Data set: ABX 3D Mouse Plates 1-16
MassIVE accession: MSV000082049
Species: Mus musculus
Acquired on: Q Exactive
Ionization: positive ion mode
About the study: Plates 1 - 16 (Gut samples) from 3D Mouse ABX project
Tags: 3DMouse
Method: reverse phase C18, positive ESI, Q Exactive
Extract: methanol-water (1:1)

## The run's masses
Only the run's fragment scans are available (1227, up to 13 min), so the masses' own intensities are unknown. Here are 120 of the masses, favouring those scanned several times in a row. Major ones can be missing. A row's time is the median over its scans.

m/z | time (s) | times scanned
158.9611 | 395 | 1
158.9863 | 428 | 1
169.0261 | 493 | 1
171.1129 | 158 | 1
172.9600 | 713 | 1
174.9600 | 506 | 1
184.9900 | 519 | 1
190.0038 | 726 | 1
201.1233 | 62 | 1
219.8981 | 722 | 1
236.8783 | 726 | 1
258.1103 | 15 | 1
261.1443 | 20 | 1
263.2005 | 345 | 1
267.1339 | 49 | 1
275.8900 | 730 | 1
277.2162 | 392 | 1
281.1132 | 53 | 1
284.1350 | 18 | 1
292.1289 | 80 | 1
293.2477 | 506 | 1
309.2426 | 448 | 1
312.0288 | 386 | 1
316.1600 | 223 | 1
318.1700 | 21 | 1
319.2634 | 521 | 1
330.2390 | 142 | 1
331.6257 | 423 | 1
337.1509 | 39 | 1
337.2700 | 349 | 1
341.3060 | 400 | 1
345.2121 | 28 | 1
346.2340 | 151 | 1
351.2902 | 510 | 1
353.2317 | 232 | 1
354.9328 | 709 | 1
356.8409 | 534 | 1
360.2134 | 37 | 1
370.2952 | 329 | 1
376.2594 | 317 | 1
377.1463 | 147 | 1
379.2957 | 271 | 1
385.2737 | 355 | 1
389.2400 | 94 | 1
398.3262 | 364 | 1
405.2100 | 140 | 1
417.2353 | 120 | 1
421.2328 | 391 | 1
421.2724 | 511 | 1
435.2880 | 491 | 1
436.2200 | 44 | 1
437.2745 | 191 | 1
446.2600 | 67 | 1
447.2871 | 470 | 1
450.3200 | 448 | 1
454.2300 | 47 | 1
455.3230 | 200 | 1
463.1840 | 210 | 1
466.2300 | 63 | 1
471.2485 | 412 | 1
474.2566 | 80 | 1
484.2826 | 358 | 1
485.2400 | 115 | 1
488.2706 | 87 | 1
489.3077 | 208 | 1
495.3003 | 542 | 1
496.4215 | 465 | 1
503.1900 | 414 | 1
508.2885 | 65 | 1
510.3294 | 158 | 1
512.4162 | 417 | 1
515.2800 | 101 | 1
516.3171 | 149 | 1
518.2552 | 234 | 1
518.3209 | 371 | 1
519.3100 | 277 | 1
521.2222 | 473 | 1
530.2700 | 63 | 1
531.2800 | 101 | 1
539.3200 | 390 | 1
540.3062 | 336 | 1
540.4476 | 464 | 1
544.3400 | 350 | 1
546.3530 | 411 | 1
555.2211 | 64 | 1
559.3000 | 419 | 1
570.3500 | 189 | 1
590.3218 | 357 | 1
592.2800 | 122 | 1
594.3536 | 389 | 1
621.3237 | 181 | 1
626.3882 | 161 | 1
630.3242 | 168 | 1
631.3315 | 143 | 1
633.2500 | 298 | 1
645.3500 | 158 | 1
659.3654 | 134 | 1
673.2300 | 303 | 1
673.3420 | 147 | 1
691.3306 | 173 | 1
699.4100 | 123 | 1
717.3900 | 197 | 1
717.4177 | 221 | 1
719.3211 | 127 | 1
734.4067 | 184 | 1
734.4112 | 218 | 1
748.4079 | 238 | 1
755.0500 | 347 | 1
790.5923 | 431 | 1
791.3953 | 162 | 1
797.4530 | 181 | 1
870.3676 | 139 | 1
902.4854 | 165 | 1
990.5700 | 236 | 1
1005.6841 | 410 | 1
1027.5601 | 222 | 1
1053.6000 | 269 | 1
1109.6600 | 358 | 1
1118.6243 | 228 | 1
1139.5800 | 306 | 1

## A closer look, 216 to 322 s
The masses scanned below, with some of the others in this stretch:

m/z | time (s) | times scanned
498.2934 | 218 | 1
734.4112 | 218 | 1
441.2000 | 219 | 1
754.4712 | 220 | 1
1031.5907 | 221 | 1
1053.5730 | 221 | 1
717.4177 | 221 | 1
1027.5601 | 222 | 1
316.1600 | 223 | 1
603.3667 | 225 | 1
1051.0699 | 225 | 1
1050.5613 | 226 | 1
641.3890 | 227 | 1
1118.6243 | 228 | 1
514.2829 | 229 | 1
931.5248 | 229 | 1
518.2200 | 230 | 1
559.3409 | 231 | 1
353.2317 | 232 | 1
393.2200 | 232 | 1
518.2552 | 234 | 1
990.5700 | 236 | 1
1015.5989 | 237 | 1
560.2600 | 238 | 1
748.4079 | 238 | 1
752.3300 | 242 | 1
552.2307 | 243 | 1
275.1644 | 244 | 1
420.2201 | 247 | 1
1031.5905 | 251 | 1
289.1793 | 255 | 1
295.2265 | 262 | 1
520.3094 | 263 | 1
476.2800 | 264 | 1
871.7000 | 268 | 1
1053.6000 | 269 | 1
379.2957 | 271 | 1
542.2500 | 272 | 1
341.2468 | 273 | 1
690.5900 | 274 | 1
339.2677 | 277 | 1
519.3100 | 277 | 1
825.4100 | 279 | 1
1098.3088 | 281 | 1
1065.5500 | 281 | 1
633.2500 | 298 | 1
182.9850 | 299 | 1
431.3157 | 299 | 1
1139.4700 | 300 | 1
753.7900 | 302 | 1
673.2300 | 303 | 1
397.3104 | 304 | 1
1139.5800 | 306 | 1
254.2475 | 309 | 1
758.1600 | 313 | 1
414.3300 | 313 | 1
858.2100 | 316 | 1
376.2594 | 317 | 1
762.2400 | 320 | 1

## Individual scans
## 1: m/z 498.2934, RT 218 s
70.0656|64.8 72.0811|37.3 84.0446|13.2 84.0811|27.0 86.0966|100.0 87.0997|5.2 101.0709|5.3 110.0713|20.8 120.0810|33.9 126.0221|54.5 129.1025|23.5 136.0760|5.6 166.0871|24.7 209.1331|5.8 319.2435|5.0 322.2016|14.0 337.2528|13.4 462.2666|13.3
Small ions: 166.0871 C9H12NO2+, 136.0760 C8H10NO+, 120.0810 C8H10N+, 110.0713 C5H8N3+, 101.0709 C4H9N2O+, 86.0966 C5H12N+, 84.0811 C5H10N+, 84.0446 C4H6NO+, 72.0811 C4H10N+, 70.0656 C4H8N+. Commonly read as 120.0810 (phenylalanine immonium), 110.0713 (histidine immonium), 86.0966 (leucine or isoleucine immonium), though other structures fit.

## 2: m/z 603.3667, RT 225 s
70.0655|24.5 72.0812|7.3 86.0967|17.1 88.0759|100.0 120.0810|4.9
Candidate ion formulas, none certain: C30H55N2O8S+, score 0.33. Small ions: 88.0759 C4H10NO+, 86.0967 C5H12N+, 72.0812 C4H10N+, 70.0655 C4H8N+. Commonly read as 86.0967 (leucine or isoleucine immonium), 70.0655 (proline immonium), though other structures fit.

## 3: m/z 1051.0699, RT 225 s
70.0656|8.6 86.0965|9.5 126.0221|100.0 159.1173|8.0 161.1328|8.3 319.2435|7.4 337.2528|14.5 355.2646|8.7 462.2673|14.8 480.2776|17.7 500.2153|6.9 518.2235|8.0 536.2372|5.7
Small ions: 161.1328 C12H17+, 159.1173 C12H15+, 86.0965 C5H12N+, 70.0656 C4H8N+.

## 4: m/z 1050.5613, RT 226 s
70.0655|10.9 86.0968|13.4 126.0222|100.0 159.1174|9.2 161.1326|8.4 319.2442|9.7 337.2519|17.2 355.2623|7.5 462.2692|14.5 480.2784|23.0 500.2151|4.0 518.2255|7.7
Small ions: 161.1326 C12H17+, 159.1174 C12H15+, 86.0968 C5H12N+, 70.0655 C4H8N+.

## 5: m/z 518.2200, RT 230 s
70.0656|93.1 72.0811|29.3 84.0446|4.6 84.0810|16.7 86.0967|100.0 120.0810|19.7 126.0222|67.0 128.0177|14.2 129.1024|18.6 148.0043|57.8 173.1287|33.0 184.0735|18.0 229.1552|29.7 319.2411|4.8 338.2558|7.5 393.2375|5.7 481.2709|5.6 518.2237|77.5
Small ions: 120.0810 C8H10N+, 86.0967 C5H12N+, 84.0810 C5H10N+, 72.0811 C4H10N+, 70.0656 C4H8N+. Commonly read as 120.0810 (phenylalanine immonium), 84.0810 (lysine or pipecolate immonium), 70.0656 (proline immonium), though other structures fit.

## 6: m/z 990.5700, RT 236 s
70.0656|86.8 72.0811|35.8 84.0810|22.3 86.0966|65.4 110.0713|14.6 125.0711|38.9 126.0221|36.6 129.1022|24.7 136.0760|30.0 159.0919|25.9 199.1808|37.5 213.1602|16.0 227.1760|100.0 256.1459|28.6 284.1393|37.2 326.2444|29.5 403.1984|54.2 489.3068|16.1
Ion C51H76N9O11+, likely [M+H]+ of C51H75N9O11; structure open. Class: Polypeptides.
Fragment ions:
- 70.0656 C4H8N+
- 72.0811 C4H10N+
- 84.0810 C5H10N+
- 86.0966 C5H12N+
- 110.0713 C5H8N3+
- 125.0711 C6H9N2O+
- 136.0760 C8H10NO+
- 159.0919 C10H11N2+
- 199.1808 C11H23N2O+
- 213.1602 C11H21N2O2+
- 227.1760 C12H23N2O2+
- 284.1393 C16H18N3O2+
- 326.2444 C17H32N3O3+

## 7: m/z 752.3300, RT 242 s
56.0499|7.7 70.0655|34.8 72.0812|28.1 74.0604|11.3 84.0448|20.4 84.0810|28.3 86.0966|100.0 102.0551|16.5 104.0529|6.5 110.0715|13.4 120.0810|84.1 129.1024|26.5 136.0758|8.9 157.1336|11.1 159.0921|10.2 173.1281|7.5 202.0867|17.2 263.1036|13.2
Candidate ion formulas, none certain: C28H54N3O20+, score 0.67. Assuming C28H54N3O20+: peaks explained: 263.1036 C13H15N2O4+, 202.0867 C12H12NO2+, 173.1281 C8H17N2O2+, 159.0921 C10H11N2+, 157.1336 C8H17N2O+, 136.0758 C8H10NO+, 120.0810 C8H10N+, 110.0715 C5H8N3+, 102.0551 C4H8NO2+, 86.0966 C5H12N+, 84.0810 C5H10N+, 84.0448 C4H6NO+, 74.0604 C3H8NO+, 72.0812 C4H10N+, 70.0655 C4H8N+, 56.0499 C3H6N+.

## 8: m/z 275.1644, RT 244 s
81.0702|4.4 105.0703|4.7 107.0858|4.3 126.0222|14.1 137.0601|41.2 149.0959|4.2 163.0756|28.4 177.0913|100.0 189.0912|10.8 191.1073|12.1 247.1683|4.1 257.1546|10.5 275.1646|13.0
Ion formula C17H23O3+; adduct and structure open.
Fragment ions:
- 81.0702 C6H9+
- 105.0703 C8H9+
- 107.0858 C8H11+
- 137.0601 C8H9O2+
- 149.0959 C10H13O+
- 163.0756 C10H11O2+
- 177.0913 C11H13O2+ (C6H10O lost)
- 189.0912 C12H13O2+ (C5H10O lost)
- 191.1073 C12H15O2+ (C5H8O lost)
- 257.1546 C17H21O2+ (H2O lost)
- 275.1646 C17H23O3+ (precursor)

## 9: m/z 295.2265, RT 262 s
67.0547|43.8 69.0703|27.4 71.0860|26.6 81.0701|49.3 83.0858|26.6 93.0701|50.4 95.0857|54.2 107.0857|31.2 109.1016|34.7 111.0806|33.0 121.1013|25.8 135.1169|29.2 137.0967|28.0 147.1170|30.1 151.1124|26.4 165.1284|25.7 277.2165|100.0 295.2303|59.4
[M+H]+ of FA 18:3;O, C18H30O3; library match, given at the level the spectrum supports. Only the carbons, unsaturation and extra oxygens of the chain are known.
Fragment ions:
- 67.0547 C5H7+
- 69.0703 C5H9+
- 71.0860 C5H11+
- 81.0701 C6H9+
- 83.0858 C6H11+
- 93.0701 C7H9+
- 95.0857 C7H11+
- 107.0857 C8H11+
- 109.1016 C8H13+
- 121.1013 C9H13+
- 135.1169 C10H15+
- 137.0967 C9H13O+
- 147.1170 C11H15+
- 151.1124 C10H15O+
- 165.1284 C11H17O+
- 277.2165 C18H29O2+ (H2O lost)
- 295.2303 C18H31O3+ (precursor)

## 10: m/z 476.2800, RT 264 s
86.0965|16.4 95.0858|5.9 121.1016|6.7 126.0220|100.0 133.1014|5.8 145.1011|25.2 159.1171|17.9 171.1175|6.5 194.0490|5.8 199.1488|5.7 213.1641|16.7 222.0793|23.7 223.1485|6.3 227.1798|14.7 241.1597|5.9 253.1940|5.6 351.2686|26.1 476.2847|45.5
Ion C27H42NO4S+, likely [M+H-2H2O]+ of C27H45NO6S; structure open.
Fragment ions:
- 86.0965 C5H12N+
- 95.0858 C7H11+
- 121.1016 C9H13+
- 126.0220 C2H8NO3S+
- 133.1014 C10H13+
- 145.1011 C11H13+
- 159.1171 C12H15+
- 171.1175 C13H15+
- 194.0490 C6H12NO4S+
- 199.1488 C15H19+
- 213.1641 C16H21+
- 222.0793 C8H16NO4S+
- 223.1485 C17H19+
- 227.1798 C17H23+
- 241.1597 C17H21O+
- 351.2686 C25H35O+
- 476.2847 C27H42NO4S+ (precursor)
Possible structures for C27H45NO6S [M+H-2H2O]+ (probability):
- CC(C1CC1C(=O)NCCS(=O)(=O)O)C1CCC2C3C(O)CC4CC(O)CCC4(C)C3CCC12C, p=0.18
- CC(CC(C)C1CCC2C3C(=O)CC4CC(O)CCC4(C)C3CCC12C)C(=O)NCCS(=O)(=O)O, p=0.06
- CC(CCCC(=O)NCCS(=O)(=O)O)C1CCC2C3C=CC4CC(O)CCC4(C)C3CC(O)C12C (in silico), p=0.04
- not listed, p=0.72

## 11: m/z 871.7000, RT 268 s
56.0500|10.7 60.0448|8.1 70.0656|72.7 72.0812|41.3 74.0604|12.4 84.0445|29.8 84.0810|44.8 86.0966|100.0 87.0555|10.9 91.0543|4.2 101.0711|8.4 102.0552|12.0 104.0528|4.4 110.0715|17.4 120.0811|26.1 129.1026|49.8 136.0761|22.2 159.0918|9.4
Small ions: 159.0918 C10H11N2+, 136.0761 C8H10NO+, 120.0811 C8H10N+, 110.0715 C5H8N3+, 102.0552 C4H8NO2+, 101.0711 C4H9N2O+, 87.0555 C3H7N2O+, 86.0966 C5H12N+, 84.0810 C5H10N+, 84.0445 C4H6NO+, 74.0604 C3H8NO+, 72.0812 C4H10N+, 70.0656 C4H8N+, 60.0448 C2H6NO+, 56.0500 C3H6N+. Commonly read as 136.0761 (tyrosine immonium), 120.0811 (phenylalanine immonium), 110.0715 (histidine immonium), though other structures fit.

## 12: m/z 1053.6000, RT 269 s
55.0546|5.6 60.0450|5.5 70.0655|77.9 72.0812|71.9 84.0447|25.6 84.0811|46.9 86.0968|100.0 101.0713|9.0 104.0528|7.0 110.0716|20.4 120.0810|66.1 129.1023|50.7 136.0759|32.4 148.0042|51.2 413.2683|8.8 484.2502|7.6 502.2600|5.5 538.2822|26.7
Small ions: 136.0759 C8H10NO+, 120.0810 C8H10N+, 110.0716 C5H8N3+, 101.0713 C4H9N2O+, 86.0968 C5H12N+, 84.0811 C5H10N+, 84.0447 C4H6NO+, 72.0812 C4H10N+, 70.0655 C4H8N+, 60.0450 C2H6NO+, 55.0546 C4H7+. Commonly read as 136.0759 (tyrosine immonium), 120.0810 (phenylalanine immonium), 110.0716 (histidine immonium), though other structures fit.

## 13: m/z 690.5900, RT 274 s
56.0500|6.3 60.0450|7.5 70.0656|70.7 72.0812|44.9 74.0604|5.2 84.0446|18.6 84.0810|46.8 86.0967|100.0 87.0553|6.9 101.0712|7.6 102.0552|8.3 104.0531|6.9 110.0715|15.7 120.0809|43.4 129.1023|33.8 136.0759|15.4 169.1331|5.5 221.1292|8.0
Candidate ion formulas, none certain: C40H76N5O4+, score 0.13. Small ions: 136.0759 C8H10NO+, 120.0809 C8H10N+, 110.0715 C5H8N3+, 102.0552 C4H8NO2+, 101.0712 C4H9N2O+, 87.0553 C3H7N2O+, 86.0967 C5H12N+, 84.0810 C5H10N+, 84.0446 C4H6NO+, 74.0604 C3H8NO+, 72.0812 C4H10N+, 70.0656 C4H8N+, 60.0450 C2H6NO+, 56.0500 C3H6N+. Commonly read as 136.0759 (tyrosine immonium), 120.0809 (phenylalanine immonium), 110.0715 (histidine immonium), though other structures fit.

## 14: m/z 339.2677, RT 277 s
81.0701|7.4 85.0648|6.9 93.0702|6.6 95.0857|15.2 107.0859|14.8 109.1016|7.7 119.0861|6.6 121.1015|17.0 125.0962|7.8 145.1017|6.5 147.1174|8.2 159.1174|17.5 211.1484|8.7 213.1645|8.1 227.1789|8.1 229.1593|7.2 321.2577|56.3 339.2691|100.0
Best ion formula, uncertain: C24H35O+.
Fragment ions:
- 81.0701 C6H9+
- 85.0648 C5H9O+
- 93.0702 C7H9+
- 95.0857 C7H11+
- 107.0859 C8H11+
- 109.1016 C8H13+
- 119.0861 C9H11+
- 121.1015 C9H13+
- 125.0962 C8H13O+
- 145.1017 C11H13+
- 147.1174 C11H15+
- 159.1174 C12H15+
- 211.1484 C16H19+
- 213.1645 C16H21+
- 227.1789 C17H23+
- 229.1593 C16H21O+
- 321.2577 C24H33+ (H2O lost)
- 339.2691 C24H35O+ (precursor)

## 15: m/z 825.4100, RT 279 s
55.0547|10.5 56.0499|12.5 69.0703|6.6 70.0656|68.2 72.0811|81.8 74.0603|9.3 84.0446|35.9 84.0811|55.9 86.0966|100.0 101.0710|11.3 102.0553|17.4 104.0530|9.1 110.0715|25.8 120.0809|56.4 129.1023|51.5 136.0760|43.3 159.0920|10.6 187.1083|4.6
Small ions: 159.0920 C10H11N2+, 136.0760 C8H10NO+, 120.0809 C8H10N+, 110.0715 C5H8N3+, 102.0553 C4H8NO2+, 101.0710 C4H9N2O+, 86.0966 C5H12N+, 84.0811 C5H10N+, 84.0446 C4H6NO+, 74.0603 C3H8NO+, 72.0811 C4H10N+, 70.0656 C4H8N+, 69.0703 C5H9+, 56.0499 C3H6N+, 55.0547 C4H7+. Commonly read as 136.0760 (tyrosine immonium), 120.0809 (phenylalanine immonium), 110.0715 (histidine immonium), though other structures fit.

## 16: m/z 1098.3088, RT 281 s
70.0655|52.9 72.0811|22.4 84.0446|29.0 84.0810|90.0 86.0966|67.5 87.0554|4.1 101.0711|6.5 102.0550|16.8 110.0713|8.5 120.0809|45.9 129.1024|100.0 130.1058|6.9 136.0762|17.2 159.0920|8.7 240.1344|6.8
Small ions: 159.0920 C10H11N2+, 136.0762 C8H10NO+, 120.0809 C8H10N+, 110.0713 C5H8N3+, 102.0550 C4H8NO2+, 101.0711 C4H9N2O+, 86.0966 C5H12N+, 84.0810 C5H10N+, 84.0446 C4H6NO+, 72.0811 C4H10N+, 70.0655 C4H8N+. Commonly read as 136.0762 (tyrosine immonium), 120.0809 (phenylalanine immonium), 86.0966 (leucine or isoleucine immonium), though other structures fit.

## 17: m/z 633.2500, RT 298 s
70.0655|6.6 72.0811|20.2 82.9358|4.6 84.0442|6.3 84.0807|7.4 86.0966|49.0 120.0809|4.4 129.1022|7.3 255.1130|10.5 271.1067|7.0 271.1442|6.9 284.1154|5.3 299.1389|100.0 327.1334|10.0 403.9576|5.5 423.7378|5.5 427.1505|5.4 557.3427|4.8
Candidate ion formulas, none certain: C27H41N2O15+, score 0.18. Small ions: 86.0966 C5H12N+, 84.0807 C5H10N+, 84.0442 C4H6NO+, 72.0811 C4H10N+, 70.0655 C4H8N+. Commonly read as 86.0966 (leucine or isoleucine immonium), though other structures fit.

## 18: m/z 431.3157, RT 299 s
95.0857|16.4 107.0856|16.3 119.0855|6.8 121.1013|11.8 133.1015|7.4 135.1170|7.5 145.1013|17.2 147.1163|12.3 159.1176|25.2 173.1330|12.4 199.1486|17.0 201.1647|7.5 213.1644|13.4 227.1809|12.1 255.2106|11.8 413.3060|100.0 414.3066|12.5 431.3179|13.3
Level 2: C27H46O6 | [M+H-2H2O]+ | CC(CCCC(CO)C(=O)O)C1CCC2C3C(O)CC4CC(O)CCC4(C)C3CC(O)C12C Isomers are not excluded.
Fragment ions:
- 95.0857 C7H11+
- 107.0856 C8H11+
- 119.0855 C9H11+
- 121.1013 C9H13+
- 133.1015 C10H13+
- 135.1170 C10H15+
- 145.1013 C11H13+
- 147.1163 C11H15+
- 159.1176 C12H15+
- 173.1330 C13H17+
- 199.1486 C15H19+
- 201.1647 C15H21+
- 213.1644 C16H21+
- 255.2106 C19H27+
- 413.3060 C27H41O3+ (H2O lost)
- 431.3179 C27H43O4+ (precursor)

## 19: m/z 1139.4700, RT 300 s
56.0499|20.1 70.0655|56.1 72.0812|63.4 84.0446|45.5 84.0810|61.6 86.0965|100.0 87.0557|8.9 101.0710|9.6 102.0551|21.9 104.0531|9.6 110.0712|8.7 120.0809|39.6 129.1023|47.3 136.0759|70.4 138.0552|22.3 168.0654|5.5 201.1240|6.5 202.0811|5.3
Small ions: 138.0552 C7H8NO2+, 136.0759 C8H10NO+, 120.0809 C8H10N+, 110.0712 C5H8N3+, 102.0551 C4H8NO2+, 101.0710 C4H9N2O+, 87.0557 C3H7N2O+, 86.0965 C5H12N+, 84.0810 C5H10N+, 84.0446 C4H6NO+, 72.0812 C4H10N+, 70.0655 C4H8N+, 56.0499 C3H6N+. Commonly read as 136.0759 (tyrosine immonium), 120.0809 (phenylalanine immonium), 86.0965 (leucine or isoleucine immonium), though other structures fit.

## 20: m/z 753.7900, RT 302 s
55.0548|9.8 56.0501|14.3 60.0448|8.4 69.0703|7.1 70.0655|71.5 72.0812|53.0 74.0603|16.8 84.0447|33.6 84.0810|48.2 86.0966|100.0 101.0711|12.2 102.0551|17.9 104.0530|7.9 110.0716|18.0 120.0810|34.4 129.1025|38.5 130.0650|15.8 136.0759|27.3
Small ions: 136.0759 C8H10NO+, 130.0650 C9H8N+, 120.0810 C8H10N+, 110.0716 C5H8N3+, 102.0551 C4H8NO2+, 101.0711 C4H9N2O+, 86.0966 C5H12N+, 84.0810 C5H10N+, 84.0447 C4H6NO+, 74.0603 C3H8NO+, 72.0812 C4H10N+, 70.0655 C4H8N+, 69.0703 C5H9+, 60.0448 C2H6NO+, 56.0501 C3H6N+, 55.0548 C4H7+. Commonly read as 136.0759 (tyrosine immonium), 130.0650 (indole methylene), 120.0810 (phenylalanine immonium), though other structures fit.

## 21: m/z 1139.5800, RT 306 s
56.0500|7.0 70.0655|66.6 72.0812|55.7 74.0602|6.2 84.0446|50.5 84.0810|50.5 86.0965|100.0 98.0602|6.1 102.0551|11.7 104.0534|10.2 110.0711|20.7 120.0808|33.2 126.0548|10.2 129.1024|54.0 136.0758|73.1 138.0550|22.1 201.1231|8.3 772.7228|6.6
Small ions: 138.0550 C7H8NO2+, 136.0758 C8H10NO+, 120.0808 C8H10N+, 110.0711 C5H8N3+, 102.0551 C4H8NO2+, 98.0602 C5H8NO+, 86.0965 C5H12N+, 84.0810 C5H10N+, 84.0446 C4H6NO+, 74.0602 C3H8NO+, 72.0812 C4H10N+, 70.0655 C4H8N+, 56.0500 C3H6N+. Commonly read as 136.0758 (tyrosine immonium), 120.0808 (phenylalanine immonium), 110.0711 (histidine immonium), though other structures fit.

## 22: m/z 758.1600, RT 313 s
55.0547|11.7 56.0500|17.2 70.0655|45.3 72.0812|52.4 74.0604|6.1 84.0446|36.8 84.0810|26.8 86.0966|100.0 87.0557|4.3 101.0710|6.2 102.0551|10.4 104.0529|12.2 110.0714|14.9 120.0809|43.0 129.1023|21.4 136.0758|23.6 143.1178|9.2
Formula only (level 4): C23H39N3O21S2, [M+H]+.
Fragment ions:
- 55.0547 C4H7+
- 56.0500 C3H6N+
- 70.0655 C4H8N+
- 72.0812 C4H10N+
- 74.0604 C3H8NO+
- 84.0446 C4H6NO+
- 84.0810 C5H10N+
- 86.0966 C5H12N+
- 87.0557 C3H7N2O+
- 101.0710 C4H9N2O+
- 102.0551 C4H8NO2+
- 104.0529 C4H10NS+
- 110.0714 C5H8N3+
- 120.0809 C8H10N+
- 136.0758 C8H10NO+
- 143.1178 C7H15N2O+

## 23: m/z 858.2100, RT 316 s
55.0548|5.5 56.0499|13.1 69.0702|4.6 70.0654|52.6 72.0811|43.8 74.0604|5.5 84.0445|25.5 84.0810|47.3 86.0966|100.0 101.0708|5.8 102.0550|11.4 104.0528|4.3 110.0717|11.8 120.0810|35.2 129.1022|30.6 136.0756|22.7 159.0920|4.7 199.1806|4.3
Small ions: 120.0810 C8H10N+, 102.0550 C4H8NO2+, 101.0708 C4H9N2O+, 86.0966 C5H12N+, 84.0810 C5H10N+, 84.0445 C4H6NO+, 74.0604 C3H8NO+, 72.0811 C4H10N+, 70.0654 C4H8N+, 56.0499 C3H6N+, 55.0548 C4H7+. Commonly read as 120.0810 (phenylalanine immonium), 86.0966 (leucine or isoleucine immonium), 84.0810 (lysine or pipecolate immonium), though other structures fit.

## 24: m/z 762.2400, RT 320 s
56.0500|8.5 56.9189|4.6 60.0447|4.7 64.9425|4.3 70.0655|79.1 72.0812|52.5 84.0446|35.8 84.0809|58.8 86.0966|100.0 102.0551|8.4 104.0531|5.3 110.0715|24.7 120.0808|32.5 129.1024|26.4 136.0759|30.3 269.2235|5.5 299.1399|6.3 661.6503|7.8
Small ions: 136.0759 C8H10NO+, 120.0808 C8H10N+, 110.0715 C5H8N3+, 102.0551 C4H8NO2+, 86.0966 C5H12N+, 84.0809 C5H10N+, 84.0446 C4H6NO+, 72.0812 C4H10N+, 70.0655 C4H8N+, 56.0500 C3H6N+. Commonly read as 136.0759 (tyrosine immonium), 120.0808 (phenylalanine immonium), 110.0715 (histidine immonium), though other structures fit.

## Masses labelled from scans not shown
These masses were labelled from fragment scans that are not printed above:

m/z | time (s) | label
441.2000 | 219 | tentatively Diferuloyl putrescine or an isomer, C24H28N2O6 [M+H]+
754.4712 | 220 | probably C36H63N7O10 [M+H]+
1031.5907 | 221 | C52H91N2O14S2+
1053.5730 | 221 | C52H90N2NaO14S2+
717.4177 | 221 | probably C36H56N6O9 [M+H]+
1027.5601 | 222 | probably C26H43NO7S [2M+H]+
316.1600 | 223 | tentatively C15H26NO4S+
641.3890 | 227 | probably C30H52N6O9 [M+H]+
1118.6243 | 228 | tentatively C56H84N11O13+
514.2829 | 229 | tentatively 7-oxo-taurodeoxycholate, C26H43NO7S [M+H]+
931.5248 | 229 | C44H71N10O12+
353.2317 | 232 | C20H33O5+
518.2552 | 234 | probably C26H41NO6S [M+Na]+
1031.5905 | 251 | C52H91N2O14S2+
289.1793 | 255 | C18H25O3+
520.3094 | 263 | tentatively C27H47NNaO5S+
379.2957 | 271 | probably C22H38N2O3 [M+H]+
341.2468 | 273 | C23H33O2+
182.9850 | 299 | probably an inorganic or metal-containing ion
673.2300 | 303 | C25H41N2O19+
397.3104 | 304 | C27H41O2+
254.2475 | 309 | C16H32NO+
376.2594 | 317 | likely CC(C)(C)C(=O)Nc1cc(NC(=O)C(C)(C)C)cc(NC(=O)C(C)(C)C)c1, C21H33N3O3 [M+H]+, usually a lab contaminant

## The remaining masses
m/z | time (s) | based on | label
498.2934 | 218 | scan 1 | unknown
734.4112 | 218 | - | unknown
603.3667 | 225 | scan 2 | unknown
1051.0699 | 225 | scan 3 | unknown
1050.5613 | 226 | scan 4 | unknown
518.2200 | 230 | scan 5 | unknown
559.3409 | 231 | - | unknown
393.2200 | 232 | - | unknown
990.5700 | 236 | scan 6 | probably C51H75N9O11 [M+H]+
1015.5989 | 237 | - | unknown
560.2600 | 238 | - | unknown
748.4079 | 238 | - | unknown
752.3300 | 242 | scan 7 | unknown
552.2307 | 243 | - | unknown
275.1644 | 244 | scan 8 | C17H23O3+
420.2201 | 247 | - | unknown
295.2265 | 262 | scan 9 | putatively FA 18:3;O, C18H30O3 [M+H]+
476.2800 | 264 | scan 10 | probably C27H45NO6S [M+H-2H2O]+
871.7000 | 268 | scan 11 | unknown
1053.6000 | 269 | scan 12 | unknown
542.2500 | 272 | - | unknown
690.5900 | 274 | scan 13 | unknown
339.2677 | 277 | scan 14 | tentatively C24H35O+
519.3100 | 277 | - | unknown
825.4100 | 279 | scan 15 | unknown
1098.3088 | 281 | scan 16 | unknown
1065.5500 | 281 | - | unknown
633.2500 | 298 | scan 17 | unknown
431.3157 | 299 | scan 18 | putatively CC(CCCC(CO)C(=O)O)C1CCC2C3C(O)CC4CC(O)CCC4(C)C3CC(O)C12C, C27H46O6 [M+H-2H2O]+
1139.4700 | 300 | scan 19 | unknown
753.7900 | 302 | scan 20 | unknown
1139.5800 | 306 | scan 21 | unknown
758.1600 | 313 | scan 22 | probably C23H39N3O21S2 [M+H]+
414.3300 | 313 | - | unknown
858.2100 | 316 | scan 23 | unknown
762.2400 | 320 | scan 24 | unknown